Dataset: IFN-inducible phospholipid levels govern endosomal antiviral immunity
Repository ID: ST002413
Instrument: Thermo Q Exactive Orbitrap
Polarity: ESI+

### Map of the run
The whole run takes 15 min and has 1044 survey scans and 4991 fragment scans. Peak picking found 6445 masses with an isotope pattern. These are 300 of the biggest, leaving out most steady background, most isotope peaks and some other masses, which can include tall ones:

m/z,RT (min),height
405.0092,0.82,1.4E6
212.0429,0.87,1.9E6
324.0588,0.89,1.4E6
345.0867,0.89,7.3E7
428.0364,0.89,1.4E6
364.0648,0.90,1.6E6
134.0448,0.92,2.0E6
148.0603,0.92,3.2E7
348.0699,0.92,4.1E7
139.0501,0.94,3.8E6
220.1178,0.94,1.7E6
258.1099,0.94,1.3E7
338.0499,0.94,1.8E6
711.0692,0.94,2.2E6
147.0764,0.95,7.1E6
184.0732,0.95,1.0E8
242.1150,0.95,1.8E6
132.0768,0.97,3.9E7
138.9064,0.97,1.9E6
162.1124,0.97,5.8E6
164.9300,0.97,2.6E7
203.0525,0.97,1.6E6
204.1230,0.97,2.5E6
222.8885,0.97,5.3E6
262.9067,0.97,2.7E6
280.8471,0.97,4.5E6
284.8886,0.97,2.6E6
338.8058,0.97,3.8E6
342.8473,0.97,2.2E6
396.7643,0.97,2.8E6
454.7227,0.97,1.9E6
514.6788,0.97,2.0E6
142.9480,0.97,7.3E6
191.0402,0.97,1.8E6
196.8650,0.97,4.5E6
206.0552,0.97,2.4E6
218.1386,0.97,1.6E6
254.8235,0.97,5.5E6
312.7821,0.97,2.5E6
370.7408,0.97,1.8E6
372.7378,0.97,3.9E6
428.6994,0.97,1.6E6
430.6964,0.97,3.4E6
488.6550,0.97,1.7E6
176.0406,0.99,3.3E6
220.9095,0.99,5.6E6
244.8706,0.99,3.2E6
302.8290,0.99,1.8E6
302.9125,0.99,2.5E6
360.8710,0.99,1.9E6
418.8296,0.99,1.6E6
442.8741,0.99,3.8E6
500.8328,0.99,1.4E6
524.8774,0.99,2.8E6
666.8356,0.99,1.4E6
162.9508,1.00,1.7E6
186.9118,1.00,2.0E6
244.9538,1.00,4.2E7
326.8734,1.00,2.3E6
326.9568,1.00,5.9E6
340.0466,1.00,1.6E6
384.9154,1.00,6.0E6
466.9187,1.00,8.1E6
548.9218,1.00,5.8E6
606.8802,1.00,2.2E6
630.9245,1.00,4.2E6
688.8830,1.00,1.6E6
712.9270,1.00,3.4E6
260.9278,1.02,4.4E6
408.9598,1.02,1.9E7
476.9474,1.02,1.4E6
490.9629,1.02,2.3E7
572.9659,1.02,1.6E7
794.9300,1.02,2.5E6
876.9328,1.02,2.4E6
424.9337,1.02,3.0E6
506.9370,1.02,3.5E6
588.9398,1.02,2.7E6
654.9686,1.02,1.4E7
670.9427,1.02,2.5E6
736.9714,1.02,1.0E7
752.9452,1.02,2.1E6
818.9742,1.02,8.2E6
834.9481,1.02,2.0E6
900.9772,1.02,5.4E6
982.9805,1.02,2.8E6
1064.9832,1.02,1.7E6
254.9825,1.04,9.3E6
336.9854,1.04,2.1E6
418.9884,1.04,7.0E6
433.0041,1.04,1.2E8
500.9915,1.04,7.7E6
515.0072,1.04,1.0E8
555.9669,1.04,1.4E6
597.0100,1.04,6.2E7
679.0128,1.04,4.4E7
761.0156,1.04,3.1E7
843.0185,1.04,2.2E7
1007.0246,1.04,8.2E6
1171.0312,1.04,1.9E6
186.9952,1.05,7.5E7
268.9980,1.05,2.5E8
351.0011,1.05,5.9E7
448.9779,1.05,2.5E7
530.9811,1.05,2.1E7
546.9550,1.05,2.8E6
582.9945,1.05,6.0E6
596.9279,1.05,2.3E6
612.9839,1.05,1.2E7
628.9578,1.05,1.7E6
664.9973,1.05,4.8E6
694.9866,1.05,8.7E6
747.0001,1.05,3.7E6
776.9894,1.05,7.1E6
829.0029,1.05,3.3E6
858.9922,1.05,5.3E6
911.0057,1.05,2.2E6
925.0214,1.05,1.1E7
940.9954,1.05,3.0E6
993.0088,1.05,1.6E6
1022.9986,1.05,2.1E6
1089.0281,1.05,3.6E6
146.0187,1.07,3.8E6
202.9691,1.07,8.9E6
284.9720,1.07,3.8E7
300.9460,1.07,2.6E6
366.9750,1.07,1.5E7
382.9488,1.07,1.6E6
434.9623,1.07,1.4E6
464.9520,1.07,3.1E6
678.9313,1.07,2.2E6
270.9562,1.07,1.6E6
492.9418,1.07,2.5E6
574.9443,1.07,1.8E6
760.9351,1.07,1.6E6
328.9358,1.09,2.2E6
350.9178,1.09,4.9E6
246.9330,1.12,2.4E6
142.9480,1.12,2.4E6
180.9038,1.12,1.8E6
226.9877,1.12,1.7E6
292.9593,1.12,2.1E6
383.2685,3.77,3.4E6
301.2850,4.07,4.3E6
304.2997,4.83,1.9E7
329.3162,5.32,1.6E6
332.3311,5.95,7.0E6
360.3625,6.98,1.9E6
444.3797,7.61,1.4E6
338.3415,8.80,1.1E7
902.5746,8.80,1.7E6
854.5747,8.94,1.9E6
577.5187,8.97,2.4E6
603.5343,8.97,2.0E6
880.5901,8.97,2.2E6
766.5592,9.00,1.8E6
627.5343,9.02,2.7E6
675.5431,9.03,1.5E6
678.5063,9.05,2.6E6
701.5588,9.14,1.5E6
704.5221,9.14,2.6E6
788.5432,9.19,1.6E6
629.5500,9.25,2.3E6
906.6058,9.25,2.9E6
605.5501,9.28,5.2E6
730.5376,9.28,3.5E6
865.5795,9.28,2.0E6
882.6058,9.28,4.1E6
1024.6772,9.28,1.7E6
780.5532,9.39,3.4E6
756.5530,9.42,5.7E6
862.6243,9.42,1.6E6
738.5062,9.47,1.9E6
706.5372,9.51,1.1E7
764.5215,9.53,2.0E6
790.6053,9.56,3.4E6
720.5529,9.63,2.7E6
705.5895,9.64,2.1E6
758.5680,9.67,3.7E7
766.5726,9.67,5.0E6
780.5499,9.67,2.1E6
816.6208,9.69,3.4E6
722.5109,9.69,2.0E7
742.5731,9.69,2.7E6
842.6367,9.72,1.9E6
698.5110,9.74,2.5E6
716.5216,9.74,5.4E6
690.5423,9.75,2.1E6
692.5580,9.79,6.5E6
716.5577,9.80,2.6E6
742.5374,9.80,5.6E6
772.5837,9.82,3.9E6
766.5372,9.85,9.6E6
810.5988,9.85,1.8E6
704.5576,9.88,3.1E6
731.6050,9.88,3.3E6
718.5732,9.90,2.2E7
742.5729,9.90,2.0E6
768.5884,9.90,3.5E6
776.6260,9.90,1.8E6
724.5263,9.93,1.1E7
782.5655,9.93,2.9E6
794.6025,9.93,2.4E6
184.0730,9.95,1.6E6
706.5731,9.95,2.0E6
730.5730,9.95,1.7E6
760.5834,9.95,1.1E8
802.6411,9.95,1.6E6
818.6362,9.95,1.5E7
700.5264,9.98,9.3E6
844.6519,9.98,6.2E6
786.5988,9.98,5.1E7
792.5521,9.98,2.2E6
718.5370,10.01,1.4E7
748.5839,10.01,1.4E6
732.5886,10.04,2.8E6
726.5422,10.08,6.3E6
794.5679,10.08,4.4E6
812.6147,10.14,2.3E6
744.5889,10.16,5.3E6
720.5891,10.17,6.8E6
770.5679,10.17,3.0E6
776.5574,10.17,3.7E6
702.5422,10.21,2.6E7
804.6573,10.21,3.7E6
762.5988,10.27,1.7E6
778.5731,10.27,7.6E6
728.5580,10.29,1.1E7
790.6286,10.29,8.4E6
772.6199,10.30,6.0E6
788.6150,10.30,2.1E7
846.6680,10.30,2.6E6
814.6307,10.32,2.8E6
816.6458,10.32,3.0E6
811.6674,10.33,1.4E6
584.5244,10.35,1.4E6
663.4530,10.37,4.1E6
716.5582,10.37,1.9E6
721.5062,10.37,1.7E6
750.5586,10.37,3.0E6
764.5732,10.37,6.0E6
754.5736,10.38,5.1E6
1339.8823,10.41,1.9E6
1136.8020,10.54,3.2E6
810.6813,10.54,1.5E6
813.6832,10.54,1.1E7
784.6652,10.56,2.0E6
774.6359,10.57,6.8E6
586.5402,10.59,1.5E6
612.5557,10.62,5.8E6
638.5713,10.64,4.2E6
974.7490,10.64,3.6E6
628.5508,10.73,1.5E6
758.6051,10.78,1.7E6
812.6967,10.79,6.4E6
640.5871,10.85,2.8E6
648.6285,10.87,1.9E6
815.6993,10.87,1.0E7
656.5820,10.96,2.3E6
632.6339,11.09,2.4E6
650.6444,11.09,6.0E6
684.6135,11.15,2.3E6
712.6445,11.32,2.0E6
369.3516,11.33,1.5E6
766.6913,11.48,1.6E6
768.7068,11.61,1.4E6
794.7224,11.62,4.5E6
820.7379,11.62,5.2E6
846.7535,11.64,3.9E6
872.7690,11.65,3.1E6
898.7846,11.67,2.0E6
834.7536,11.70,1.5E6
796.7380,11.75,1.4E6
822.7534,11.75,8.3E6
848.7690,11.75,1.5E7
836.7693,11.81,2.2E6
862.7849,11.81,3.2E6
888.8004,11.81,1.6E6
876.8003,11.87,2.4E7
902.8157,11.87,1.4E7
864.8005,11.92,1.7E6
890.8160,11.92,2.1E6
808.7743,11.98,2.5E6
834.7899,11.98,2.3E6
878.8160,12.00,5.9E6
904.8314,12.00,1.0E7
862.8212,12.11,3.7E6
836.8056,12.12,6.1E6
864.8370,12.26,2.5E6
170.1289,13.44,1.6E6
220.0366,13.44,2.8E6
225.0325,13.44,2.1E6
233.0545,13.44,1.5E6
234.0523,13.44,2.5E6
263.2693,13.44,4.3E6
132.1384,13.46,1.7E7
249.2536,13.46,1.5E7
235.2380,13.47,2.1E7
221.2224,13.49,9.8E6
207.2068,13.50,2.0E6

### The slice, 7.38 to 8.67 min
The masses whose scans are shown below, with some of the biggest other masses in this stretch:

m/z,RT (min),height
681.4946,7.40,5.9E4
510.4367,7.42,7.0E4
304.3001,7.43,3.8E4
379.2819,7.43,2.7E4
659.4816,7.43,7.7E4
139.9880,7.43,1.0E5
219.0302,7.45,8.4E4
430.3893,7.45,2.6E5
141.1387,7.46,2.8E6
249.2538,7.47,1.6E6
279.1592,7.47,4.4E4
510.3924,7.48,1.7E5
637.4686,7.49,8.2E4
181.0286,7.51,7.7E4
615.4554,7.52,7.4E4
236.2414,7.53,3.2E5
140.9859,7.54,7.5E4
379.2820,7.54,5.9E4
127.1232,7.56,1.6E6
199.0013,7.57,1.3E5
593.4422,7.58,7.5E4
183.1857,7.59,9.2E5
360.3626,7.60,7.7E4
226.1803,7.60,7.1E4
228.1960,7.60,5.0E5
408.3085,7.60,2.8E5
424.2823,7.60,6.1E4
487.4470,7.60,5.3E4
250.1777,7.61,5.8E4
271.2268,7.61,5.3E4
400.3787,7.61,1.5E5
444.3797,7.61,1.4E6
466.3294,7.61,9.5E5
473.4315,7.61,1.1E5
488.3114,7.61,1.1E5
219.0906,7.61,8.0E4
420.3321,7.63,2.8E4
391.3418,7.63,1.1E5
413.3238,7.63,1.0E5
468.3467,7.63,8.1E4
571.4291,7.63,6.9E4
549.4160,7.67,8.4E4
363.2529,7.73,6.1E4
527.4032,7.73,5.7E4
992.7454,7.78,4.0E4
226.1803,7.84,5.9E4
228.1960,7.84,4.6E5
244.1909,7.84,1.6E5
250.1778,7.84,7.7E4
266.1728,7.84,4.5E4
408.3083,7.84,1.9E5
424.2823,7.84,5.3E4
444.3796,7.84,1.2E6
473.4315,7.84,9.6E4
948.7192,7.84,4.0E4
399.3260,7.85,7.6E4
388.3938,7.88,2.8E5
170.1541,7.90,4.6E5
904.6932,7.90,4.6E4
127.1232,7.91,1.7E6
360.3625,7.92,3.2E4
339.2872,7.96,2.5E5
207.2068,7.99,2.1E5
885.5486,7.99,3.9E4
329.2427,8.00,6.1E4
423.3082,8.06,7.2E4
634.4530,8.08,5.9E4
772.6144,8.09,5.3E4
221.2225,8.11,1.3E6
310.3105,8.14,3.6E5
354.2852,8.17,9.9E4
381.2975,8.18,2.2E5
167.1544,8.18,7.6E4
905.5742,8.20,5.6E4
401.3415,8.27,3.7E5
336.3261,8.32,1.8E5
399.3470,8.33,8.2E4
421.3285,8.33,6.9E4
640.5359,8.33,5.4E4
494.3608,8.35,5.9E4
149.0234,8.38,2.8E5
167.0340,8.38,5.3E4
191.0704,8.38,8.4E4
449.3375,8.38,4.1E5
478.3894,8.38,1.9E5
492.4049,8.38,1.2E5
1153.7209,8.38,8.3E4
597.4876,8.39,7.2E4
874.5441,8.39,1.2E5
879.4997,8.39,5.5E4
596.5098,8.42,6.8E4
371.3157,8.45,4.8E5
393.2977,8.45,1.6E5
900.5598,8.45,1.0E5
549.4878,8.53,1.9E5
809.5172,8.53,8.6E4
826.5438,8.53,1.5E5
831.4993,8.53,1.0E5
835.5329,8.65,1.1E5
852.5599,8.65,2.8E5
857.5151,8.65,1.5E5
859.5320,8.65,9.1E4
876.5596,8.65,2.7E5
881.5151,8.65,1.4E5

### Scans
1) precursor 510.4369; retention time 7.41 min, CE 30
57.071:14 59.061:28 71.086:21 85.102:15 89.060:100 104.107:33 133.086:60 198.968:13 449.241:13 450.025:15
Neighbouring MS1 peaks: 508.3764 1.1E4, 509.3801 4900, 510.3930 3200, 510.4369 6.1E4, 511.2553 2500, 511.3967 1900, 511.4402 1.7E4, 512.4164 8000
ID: The ion is C27H60NO7+. Confidence 0.96. Likely class: Organooxygen compounds.
Annotated peaks:
  85.102 C6H13+
  71.086 C5H11+
  57.071 C4H9+

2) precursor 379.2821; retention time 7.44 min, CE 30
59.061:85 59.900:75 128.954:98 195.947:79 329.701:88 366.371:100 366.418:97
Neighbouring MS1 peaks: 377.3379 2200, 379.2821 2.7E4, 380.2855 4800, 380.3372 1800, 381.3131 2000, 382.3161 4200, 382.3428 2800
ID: Best ion formula, uncertain: C21H40NaO4+. Another ion of the same compound would help confirm this. Much of the strong signal is not assigned to this ion.

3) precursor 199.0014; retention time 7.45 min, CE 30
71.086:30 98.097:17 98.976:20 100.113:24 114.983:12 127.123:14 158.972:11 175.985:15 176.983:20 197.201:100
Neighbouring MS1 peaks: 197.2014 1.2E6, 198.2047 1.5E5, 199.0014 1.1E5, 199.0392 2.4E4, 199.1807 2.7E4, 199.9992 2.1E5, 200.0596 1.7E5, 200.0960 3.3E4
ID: Unknown. The spectrum may be mixed.

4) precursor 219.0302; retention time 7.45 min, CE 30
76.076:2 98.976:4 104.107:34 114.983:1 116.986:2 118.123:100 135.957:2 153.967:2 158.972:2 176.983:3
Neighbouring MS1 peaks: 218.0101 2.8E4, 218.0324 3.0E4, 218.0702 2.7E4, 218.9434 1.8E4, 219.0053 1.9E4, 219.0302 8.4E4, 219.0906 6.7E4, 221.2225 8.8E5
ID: No confident match or formula. The spectrum may be mixed.

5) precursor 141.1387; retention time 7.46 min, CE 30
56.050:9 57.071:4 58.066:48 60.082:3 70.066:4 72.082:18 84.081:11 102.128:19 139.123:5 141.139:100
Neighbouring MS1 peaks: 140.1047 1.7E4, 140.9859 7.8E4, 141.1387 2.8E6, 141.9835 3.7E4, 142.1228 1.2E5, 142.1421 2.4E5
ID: Ion C8H17N2+, likely [M+H]+ of C8H16N2; structure open. Confidence 0.72.
Annotated peaks:
  141.139 precursor
  102.128 C6H16N+
  84.081 C5H10N+
  72.082 C4H10N+
  70.066 C4H8N+
  60.082 C3H10N+
  58.066 C3H8N+
  57.071 C4H9+
  56.050 C3H6N+

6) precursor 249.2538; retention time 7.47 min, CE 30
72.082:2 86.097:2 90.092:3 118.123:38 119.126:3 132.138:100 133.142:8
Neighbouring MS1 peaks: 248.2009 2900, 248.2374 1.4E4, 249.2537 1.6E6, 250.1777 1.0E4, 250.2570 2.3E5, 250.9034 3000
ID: Fragments with one fitting formula: 132.138 C7H18NO+, 118.123 C6H16NO+.

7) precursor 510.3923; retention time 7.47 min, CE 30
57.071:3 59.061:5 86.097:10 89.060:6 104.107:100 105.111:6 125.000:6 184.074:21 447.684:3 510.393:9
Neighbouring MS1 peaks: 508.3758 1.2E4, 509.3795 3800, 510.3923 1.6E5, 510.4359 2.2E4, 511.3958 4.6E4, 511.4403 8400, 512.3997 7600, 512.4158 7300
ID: Lipid LPC O-18:0 (C26H56NO6P, [M+H]+), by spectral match. Branching and the place of the chain on the backbone are not determined. Class: ether lysophosphatidylcholine.
Annotated peaks:
  510.393 precursor
  184.074 C5H15NO4P+
  125.000 C2H6O4P+
  104.107 C5H14NO+
  86.097 C5H12N+
  57.071 C4H9+

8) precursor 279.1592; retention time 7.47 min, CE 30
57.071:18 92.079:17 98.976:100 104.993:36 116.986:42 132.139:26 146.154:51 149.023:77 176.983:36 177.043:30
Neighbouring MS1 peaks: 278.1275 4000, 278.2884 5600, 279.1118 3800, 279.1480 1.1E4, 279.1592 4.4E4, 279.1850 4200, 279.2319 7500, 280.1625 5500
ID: The ion is C16H23O4+. Much of the strong signal is not assigned to this ion.

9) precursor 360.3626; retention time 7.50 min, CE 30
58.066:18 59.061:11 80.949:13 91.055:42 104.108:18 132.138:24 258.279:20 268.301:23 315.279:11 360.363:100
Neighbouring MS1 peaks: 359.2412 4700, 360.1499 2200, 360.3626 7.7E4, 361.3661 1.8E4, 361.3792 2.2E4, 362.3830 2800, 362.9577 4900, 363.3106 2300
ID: Cetalkonium, CCCCCCCCCCCCCCCC[N+](C)(C)Cc1ccccc1 or a close isomer (C25H46N, [M]+).

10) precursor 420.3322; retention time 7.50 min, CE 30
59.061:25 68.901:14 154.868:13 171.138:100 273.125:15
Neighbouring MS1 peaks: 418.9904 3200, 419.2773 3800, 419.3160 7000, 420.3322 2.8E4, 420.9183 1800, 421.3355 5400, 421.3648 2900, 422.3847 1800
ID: Ion C22H46NO6+, likely [M+NH4]+ of C22H42O6; structure open. A better scan would help confirm this. Confidence 0.89.
Possible structures for C22H42O6 [M+NH4]+ (probability):
  0.27 Triethylene glycol bis(2-ethylhexanoate), CCCCC(CC)C(=O)OCCOCCOCCOC(=O)C(CC)CCCC
  0.04 2-[2-(2-octanoyloxyethoxy)ethoxy]ethyl octanoate, CCCCCCCC(=O)OCCOCCOCCOC(=O)CCCCCCC
  0.69 other
Annotated peaks:
  171.138 C10H19O2+

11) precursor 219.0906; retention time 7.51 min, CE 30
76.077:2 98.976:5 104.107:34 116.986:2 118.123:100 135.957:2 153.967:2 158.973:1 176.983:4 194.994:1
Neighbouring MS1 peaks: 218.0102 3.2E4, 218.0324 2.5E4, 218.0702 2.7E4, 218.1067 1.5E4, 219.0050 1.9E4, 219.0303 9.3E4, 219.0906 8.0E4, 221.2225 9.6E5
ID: Fragments with one fitting formula: 118.123 C6H16NO+, 104.107 C5H14NO+. The spectrum may be mixed.

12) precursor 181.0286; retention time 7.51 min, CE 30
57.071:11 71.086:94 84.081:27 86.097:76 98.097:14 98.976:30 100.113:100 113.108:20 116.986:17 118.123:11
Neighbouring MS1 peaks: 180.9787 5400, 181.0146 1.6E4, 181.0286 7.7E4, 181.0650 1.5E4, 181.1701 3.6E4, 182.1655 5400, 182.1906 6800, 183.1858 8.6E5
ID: Not annotated. The spectrum may be mixed.

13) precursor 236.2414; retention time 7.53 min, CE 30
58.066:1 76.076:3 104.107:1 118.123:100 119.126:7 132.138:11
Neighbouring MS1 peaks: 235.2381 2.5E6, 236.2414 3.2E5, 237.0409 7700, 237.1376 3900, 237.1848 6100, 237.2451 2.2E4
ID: Not annotated.

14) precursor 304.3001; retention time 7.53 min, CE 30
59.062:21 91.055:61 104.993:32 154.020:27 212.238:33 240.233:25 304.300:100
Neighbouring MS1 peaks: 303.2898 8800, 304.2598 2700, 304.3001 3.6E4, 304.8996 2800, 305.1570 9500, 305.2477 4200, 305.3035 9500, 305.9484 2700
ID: [M]+ of C21H38N; a weak lead is Benzododecinium, CCCCCCCCCCCC[N+](C)(C)Cc1ccccc1 or something close to it.

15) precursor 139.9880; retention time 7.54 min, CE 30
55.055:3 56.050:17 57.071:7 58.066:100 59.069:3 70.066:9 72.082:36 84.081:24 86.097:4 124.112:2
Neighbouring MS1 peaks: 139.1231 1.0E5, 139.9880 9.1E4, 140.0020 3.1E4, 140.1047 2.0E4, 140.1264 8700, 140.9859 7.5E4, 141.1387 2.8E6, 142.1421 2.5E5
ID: No annotation.

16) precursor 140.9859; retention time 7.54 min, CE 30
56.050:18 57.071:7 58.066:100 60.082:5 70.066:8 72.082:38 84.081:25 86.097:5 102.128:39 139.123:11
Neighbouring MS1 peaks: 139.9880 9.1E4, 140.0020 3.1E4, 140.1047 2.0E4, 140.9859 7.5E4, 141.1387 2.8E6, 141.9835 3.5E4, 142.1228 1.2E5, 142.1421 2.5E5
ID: Unassigned. The spectrum may be mixed.

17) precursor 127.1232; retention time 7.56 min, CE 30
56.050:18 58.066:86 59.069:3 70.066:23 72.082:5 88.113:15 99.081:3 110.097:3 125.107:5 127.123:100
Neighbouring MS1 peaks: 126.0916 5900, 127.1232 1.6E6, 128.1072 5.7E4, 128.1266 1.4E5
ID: Ion C7H15N2+, likely [M+H]+ of C7H14N2; structure open. Confidence 0.71.
Annotated peaks:
  127.123 precursor
  88.113 C5H14N+
  72.082 C4H10N+
  70.066 C4H8N+
  58.066 C3H8N+
  56.050 C3H6N+

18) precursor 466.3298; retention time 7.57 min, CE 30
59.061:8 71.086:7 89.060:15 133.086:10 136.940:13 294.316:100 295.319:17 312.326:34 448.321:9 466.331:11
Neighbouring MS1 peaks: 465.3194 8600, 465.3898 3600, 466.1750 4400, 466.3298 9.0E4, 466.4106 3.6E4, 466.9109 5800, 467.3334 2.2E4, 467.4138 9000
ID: The ion is C23H49NO6P+. A better scan would help confirm this.

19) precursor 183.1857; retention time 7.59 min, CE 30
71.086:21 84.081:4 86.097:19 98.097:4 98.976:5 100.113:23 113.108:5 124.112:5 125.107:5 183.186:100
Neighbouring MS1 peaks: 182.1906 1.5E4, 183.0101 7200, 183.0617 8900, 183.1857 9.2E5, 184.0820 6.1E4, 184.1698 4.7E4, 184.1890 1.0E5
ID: Ion C11H23N2+, likely [M+H]+ of C11H22N2; structure open. Confidence 0.82.
Annotated peaks:
  183.186 precursor
  125.107 C7H13N2+
  124.112 C8H14N+
  113.108 C6H13N2+
  100.113 C6H14N+
  98.097 C6H12N+
  86.097 C5H12N+
  84.081 C5H10N+
  71.086 C5H11+

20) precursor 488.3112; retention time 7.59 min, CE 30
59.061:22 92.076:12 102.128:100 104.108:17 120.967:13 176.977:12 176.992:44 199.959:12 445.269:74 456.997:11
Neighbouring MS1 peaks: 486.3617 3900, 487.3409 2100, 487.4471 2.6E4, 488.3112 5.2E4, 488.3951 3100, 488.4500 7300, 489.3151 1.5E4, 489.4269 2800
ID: Tentatively the lipid LPE O-18:1 (C23H48NO6P, [M+Na]+). Confidence 0.57.
Annotated peaks:
  445.269 C21H43NaO6P+
  176.992 C3H7NaO5P+
  104.108 C5H14NO+
  102.128 C6H16N+

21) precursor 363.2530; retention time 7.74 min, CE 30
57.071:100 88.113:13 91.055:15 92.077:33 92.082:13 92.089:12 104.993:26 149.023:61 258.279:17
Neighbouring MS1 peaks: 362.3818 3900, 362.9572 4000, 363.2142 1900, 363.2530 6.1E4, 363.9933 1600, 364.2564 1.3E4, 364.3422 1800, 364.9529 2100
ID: Ion C22H35O4+, likely [M+H]+ of C22H34O4; structure open. Confidence 0.94. Likely class: Benzene and substituted derivatives.
Possible structures for C22H34O4 [M+H]+ (probability):
  0.18 Diisoheptyl phthalate, CC(C)CCCCOC(=O)c1ccccc1C(=O)OCCCCC(C)C
  0.17 Diheptyl phthalate, CCCCCCCOC(=O)c1ccccc1C(=O)OCCCCCCC
  0.65 other
Annotated peaks:
  149.023 C8H5O3+
  91.055 C7H7+
  57.071 C4H9+

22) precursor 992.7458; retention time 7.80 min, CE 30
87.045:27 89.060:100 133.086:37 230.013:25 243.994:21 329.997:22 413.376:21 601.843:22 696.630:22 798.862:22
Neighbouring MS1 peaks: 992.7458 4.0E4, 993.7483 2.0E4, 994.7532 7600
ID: Best ion formula, uncertain: C50H106NO17+. The call may need more than this one scan.

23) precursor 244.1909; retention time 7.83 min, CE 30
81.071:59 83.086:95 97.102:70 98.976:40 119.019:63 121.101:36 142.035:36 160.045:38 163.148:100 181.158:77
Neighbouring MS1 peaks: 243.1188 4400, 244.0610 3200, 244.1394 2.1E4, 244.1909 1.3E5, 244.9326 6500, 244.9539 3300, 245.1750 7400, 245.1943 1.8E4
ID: The ion is C13H26NO3+. Confidence 1.00.
Annotated peaks:
  181.158 C12H21O+
  163.148 C12H19+
  121.101 C9H13+
  97.102 C7H13+
  83.086 C6H11+
  81.071 C6H9+

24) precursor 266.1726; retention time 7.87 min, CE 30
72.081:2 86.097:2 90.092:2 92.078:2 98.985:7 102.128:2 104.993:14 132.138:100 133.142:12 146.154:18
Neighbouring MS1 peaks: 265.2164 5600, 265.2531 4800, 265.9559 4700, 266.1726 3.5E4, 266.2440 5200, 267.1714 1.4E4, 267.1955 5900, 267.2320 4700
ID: The ion is C13H25NNaO3+. Another ion of the same compound would help confirm this. Confidence 0.98.
Annotated peaks:
  146.154 C8H20NO+
  132.138 C7H18NO+

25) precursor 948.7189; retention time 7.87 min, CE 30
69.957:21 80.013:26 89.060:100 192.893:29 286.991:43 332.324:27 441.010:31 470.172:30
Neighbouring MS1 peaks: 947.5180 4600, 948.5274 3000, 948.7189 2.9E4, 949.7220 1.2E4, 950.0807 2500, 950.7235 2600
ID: Fragments with one fitting formula: 89.060 C4H9O2+, 80.013 C4H2NO+.

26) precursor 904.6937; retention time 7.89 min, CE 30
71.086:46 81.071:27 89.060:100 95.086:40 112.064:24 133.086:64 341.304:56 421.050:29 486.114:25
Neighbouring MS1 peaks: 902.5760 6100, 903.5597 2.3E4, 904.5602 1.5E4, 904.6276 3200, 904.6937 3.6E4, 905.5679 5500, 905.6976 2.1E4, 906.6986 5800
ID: Best ion formula, uncertain: C46H98NO15+. The call may need more than this one scan. Confidence 0.68.
Possible structures for C46H94O15 [M+NH4]+ (probability):
  0.30 CCCCCCCCCCCCCCCCCCOCCOCCOCCOCCOCCOCCOCCOCCOCCOCCOCCOCCOCCOCCO
  0.70 other
Annotated peaks:
  133.086 C6H13O3+
  95.086 C7H11+
  89.060 C4H9O2+
  81.071 C6H9+
  71.086 C5H11+

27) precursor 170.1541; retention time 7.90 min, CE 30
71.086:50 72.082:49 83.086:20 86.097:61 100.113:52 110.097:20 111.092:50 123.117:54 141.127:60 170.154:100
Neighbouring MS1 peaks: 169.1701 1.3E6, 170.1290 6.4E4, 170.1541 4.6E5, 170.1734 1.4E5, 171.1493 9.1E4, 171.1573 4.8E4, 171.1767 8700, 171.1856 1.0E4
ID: Ion C10H20NO+, likely [M+H]+ of C10H19NO; structure open. Confidence 0.84.
Annotated peaks:
  170.154 precursor
  141.127 C9H17O+
  123.117 C9H15+
  110.097 C7H12N+
  100.113 C6H14N+
  86.097 C5H12N+
  83.086 C6H11+
  72.082 C4H10N+
  71.086 C5H11+

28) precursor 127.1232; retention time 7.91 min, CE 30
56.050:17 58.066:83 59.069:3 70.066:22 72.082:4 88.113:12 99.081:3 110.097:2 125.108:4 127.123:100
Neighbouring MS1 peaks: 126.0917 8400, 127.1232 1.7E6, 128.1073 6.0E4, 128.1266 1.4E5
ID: Ion C7H15N2+, likely [M+H]+ of C7H14N2; structure open. Confidence 0.71.
Annotated peaks:
  127.123 precursor
  88.113 C5H14N+
  72.082 C4H10N+
  70.066 C4H8N+
  58.066 C3H8N+
  56.050 C3H6N+

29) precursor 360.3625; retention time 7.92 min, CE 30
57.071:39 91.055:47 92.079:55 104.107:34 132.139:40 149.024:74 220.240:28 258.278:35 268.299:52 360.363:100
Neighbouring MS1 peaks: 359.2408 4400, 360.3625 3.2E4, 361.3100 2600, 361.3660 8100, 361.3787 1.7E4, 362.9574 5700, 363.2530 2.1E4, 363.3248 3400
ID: Best ion formula, uncertain: C25H46N+.

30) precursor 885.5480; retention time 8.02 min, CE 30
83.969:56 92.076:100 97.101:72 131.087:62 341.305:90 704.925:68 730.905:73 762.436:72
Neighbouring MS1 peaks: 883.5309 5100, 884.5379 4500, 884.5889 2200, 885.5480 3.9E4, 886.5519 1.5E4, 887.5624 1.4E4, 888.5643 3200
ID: Tentatively the lipid PI 38:5 (C47H81O13P, [M+H]+). A better scan would help confirm this. Confidence 0.69.
Annotated peaks:
  762.436 C38H67O13P+•
  341.305 C21H41O3+
  131.087 C10H11+
  97.101 C7H13+

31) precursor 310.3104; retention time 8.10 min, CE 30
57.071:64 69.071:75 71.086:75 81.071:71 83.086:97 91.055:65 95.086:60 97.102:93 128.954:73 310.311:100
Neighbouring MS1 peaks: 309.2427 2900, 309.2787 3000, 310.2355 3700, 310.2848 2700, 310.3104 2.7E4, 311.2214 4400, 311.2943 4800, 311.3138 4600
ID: The ion is C20H40NO+. Confidence 0.96.
Annotated peaks:
  310.311 precursor
  97.102 C7H13+
  95.086 C7H11+
  91.055 C7H7+
  83.086 C6H11+
  81.071 C6H9+
  71.086 C5H11+
  69.071 C5H9+
  57.071 C4H9+

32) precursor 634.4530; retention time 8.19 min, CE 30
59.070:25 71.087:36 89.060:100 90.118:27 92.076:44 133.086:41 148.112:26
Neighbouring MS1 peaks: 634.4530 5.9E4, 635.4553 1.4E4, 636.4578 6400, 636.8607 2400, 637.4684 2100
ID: The ion is C33H64NO10+. A better scan would help confirm this. Confidence 0.97.
Annotated peaks:
  133.086 C6H13O3+
  89.060 C4H9O2+
  71.087 C5H11+

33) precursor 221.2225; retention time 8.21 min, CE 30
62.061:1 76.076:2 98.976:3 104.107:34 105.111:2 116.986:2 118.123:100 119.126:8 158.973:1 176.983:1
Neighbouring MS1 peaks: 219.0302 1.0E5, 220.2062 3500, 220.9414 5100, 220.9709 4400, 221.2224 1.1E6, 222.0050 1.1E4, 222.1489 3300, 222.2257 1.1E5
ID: Fragments with one fitting formula: 118.123 C6H16NO+, 104.107 C5H14NO+.

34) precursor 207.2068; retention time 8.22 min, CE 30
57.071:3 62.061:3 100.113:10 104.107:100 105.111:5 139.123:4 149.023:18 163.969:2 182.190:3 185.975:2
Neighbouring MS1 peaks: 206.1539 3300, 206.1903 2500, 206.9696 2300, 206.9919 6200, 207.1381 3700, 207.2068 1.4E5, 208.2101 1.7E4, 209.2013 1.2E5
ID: The ion at 104.107 would be the monomer if this is a proton-bound dimer. Fragments with one fitting formula: 104.107 C5H14NO+.

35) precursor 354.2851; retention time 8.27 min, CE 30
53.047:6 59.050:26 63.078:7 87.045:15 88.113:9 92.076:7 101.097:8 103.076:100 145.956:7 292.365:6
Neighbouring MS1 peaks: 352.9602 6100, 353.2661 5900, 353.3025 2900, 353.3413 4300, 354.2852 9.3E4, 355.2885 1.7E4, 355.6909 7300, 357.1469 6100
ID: Ion C17H40NO6+, likely [M+NH4]+ of C17H36O6; structure open. Confidence 0.91. Likely class: Organooxygen compounds.
Possible structures for C17H36O6 [M+NH4]+ (probability):
  0.40 CCCCOCCOCCOCOCCOCCOCCCC
  0.60 other
Annotated peaks:
  103.076 C5H11O2+
  101.097 C6H13O+
  87.045 C4H7O2+
  59.050 C3H7O+

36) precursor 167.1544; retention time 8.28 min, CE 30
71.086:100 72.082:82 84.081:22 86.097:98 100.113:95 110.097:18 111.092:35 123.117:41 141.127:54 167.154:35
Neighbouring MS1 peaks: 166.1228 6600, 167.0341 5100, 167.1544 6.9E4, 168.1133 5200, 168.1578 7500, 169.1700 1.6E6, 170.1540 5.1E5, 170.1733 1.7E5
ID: The ion is C10H19N2+. Confidence 0.93.
Annotated peaks:
  167.154 precursor
  123.117 C9H15+
  111.092 C6H11N2+
  110.097 C7H12N+
  100.113 C6H14N+
  86.097 C5H12N+
  84.081 C5H10N+
  72.082 C4H10N+
  71.086 C5H11+

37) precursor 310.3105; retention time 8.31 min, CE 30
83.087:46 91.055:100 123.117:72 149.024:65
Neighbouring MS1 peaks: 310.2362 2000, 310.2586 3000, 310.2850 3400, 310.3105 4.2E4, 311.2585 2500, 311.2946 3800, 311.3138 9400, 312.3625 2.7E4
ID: The ion is C20H40NO+. Confidence 0.94.
Annotated peaks:
  123.117 C9H15+
  91.055 C7H7+
  83.087 C6H11+

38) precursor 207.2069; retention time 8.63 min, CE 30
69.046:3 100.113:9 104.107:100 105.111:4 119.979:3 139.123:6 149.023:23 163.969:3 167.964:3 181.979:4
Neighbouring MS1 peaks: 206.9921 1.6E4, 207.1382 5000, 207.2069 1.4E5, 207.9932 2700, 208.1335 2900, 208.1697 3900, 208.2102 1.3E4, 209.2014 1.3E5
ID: The ion at 104.107 would be the monomer if this is a proton-bound dimer. Fragments with one fitting formula: 104.107 C5H14NO+.

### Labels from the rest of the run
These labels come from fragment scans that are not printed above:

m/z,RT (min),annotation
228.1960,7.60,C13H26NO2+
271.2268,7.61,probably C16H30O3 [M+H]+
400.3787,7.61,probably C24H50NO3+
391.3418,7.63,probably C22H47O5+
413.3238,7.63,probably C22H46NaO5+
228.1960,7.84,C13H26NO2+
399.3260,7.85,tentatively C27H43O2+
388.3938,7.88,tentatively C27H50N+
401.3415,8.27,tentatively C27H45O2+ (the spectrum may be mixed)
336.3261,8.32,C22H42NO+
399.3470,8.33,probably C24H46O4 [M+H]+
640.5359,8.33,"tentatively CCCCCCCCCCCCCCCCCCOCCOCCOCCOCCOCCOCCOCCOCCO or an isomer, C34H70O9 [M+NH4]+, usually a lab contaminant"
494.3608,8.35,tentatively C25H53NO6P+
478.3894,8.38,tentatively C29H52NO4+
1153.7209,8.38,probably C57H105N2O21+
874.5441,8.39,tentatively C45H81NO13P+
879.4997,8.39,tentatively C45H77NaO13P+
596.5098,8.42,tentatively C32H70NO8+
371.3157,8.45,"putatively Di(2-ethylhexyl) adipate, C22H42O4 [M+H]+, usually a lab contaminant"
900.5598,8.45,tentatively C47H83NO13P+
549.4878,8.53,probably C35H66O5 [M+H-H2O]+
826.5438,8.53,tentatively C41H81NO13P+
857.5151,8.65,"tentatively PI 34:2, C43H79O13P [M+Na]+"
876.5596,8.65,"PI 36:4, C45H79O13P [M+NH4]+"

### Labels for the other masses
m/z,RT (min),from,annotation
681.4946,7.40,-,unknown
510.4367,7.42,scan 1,C27H60NO7+
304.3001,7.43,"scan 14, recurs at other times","tentatively Benzododecinium or an isomer, C21H38N [M]+, usually a lab contaminant (perhaps background, or a peak's tail)"
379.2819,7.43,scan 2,tentatively C21H40NaO4+ (the spectrum may be mixed)
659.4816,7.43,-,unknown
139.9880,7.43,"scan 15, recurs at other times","unknown (perhaps background, or a peak's tail)"
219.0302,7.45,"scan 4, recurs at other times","unknown (perhaps background, or a peak's tail)"
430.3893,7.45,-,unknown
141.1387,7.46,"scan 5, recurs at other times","probably C8H16N2 [M+H]+ (perhaps background, or a peak's tail)"
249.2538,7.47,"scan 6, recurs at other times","unknown (perhaps background, or a peak's tail)"
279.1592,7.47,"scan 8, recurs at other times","probably C16H23O4+ (the spectrum may be mixed) (perhaps background, or a peak's tail)"
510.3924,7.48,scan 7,"putatively LPC O-18:0, C26H56NO6P [M+H]+"
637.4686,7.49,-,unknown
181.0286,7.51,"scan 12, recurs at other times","unknown (perhaps background, or a peak's tail)"
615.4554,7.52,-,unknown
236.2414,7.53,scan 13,unknown
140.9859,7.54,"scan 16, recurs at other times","unknown (perhaps background, or a peak's tail)"
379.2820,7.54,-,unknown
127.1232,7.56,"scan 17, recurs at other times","probably C7H14N2 [M+H]+ (perhaps background, or a peak's tail)"
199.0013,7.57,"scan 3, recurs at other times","unknown (perhaps background, or a peak's tail)"
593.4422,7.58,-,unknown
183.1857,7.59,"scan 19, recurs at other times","probably C11H22N2 [M+H]+ (perhaps background, or a peak's tail)"
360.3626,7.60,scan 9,"likely Cetalkonium or an isomer, C25H46N [M]+, usually a lab contaminant"
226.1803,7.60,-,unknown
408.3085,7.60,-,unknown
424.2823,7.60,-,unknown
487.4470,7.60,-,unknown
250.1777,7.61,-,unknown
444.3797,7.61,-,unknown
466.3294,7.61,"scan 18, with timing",probably [M+H]+ of the molecule that gives 488.3114 (tentatively LPE O-18:1)
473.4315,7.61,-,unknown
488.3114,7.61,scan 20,"tentatively LPE O-18:1, C23H48NO6P [M+Na]+"
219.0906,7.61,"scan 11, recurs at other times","unknown (perhaps background, or a peak's tail)"
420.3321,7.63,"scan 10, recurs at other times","probably C22H42O6 [M+NH4]+ (perhaps background, or a peak's tail)"
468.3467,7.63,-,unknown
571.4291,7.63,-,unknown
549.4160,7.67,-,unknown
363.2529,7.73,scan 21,probably C22H34O4 [M+H]+
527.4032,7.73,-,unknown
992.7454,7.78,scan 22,tentatively C50H106NO17+
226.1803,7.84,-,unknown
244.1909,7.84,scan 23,C13H26NO3+
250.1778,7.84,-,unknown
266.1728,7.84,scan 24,probably C13H25NNaO3+
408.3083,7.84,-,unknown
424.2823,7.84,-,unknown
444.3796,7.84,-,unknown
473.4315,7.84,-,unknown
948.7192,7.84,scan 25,unknown
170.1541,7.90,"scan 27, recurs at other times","probably C10H19NO [M+H]+ (perhaps background, or a peak's tail)"
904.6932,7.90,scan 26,tentatively C46H98NO15+
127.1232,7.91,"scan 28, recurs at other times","probably C7H14N2 [M+H]+ (perhaps background, or a peak's tail)"
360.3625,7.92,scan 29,tentatively C25H46N+
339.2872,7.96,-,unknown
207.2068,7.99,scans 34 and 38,unknown
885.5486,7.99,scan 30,"tentatively PI 38:5, C47H81O13P [M+H]+"
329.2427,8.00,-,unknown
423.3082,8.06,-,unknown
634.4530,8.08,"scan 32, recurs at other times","probably C33H64NO10+ (perhaps background, or a peak's tail)"
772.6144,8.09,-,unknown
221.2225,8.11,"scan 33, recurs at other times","unknown (perhaps background, or a peak's tail)"
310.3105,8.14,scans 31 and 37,C20H40NO+
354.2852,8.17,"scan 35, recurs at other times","probably C17H36O6 [M+NH4]+ (perhaps background, or a peak's tail)"
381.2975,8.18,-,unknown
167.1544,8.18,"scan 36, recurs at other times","C10H19N2+ (perhaps background, or a peak's tail)"
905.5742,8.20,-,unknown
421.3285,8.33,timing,probably [M+Na]+ of the molecule that gives 399.3470 (C24H46O4)
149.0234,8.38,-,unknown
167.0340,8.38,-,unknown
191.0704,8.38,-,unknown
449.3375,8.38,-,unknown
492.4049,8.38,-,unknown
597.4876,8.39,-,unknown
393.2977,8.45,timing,"probably [M+Na]+ of the molecule that gives 371.3157 (putatively Di(2-ethylhexyl) adipate), usually a lab contaminant"
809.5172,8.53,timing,probably [M+H]+ of the molecule that gives 826.5438 (tentatively C41H77O13P)
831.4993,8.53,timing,probably [M+Na]+ of the molecule that gives 826.5438 (tentatively C41H77O13P)
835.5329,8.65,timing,probably [M+H]+ of the molecule that gives 857.5151 (tentatively PI 34:2)
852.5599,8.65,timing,probably [M+NH4]+ of the molecule that gives 857.5151 (tentatively PI 34:2)
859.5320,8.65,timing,probably [M+H]+ of the molecule that gives 876.5596 (PI 36:4)
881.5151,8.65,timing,probably [M+Na]+ of the molecule that gives 876.5596 (PI 36:4)

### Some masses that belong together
- At 7.61 min, 2 masses probably come from one molecule, tentatively LPE O-18:1 (C23H48NO6P): 488.3114 [M+Na]+ and 466.3294 [M+H]+.
- At 8.33 min, 2 masses probably come from one molecule, C24H46O4: 399.3470 [M+H]+ and 421.3285 [M+Na]+.
- At 8.45 min, 2 masses probably come from one molecule, putatively Di(2-ethylhexyl) adipate (C22H42O4), usually a lab contaminant: 371.3157 [M+H]+ and 393.2977 [M+Na]+.
- At 8.53 min, 3 masses probably come from one molecule, C41H77O13P: 826.5438 [M+NH4]+, 809.5172 [M+H]+ and 831.4993 [M+Na]+.
- At 8.65 min, 3 masses probably come from one molecule, PI 36:4 (C45H79O13P): 876.5596 [M+NH4]+, 859.5320 [M+H]+ and 881.5151 [M+Na]+.
- At 8.65 min, 3 masses probably come from one molecule, tentatively PI 34:2 (C43H79O13P): 857.5151 [M+Na]+, 835.5329 [M+H]+ and 852.5599 [M+NH4]+.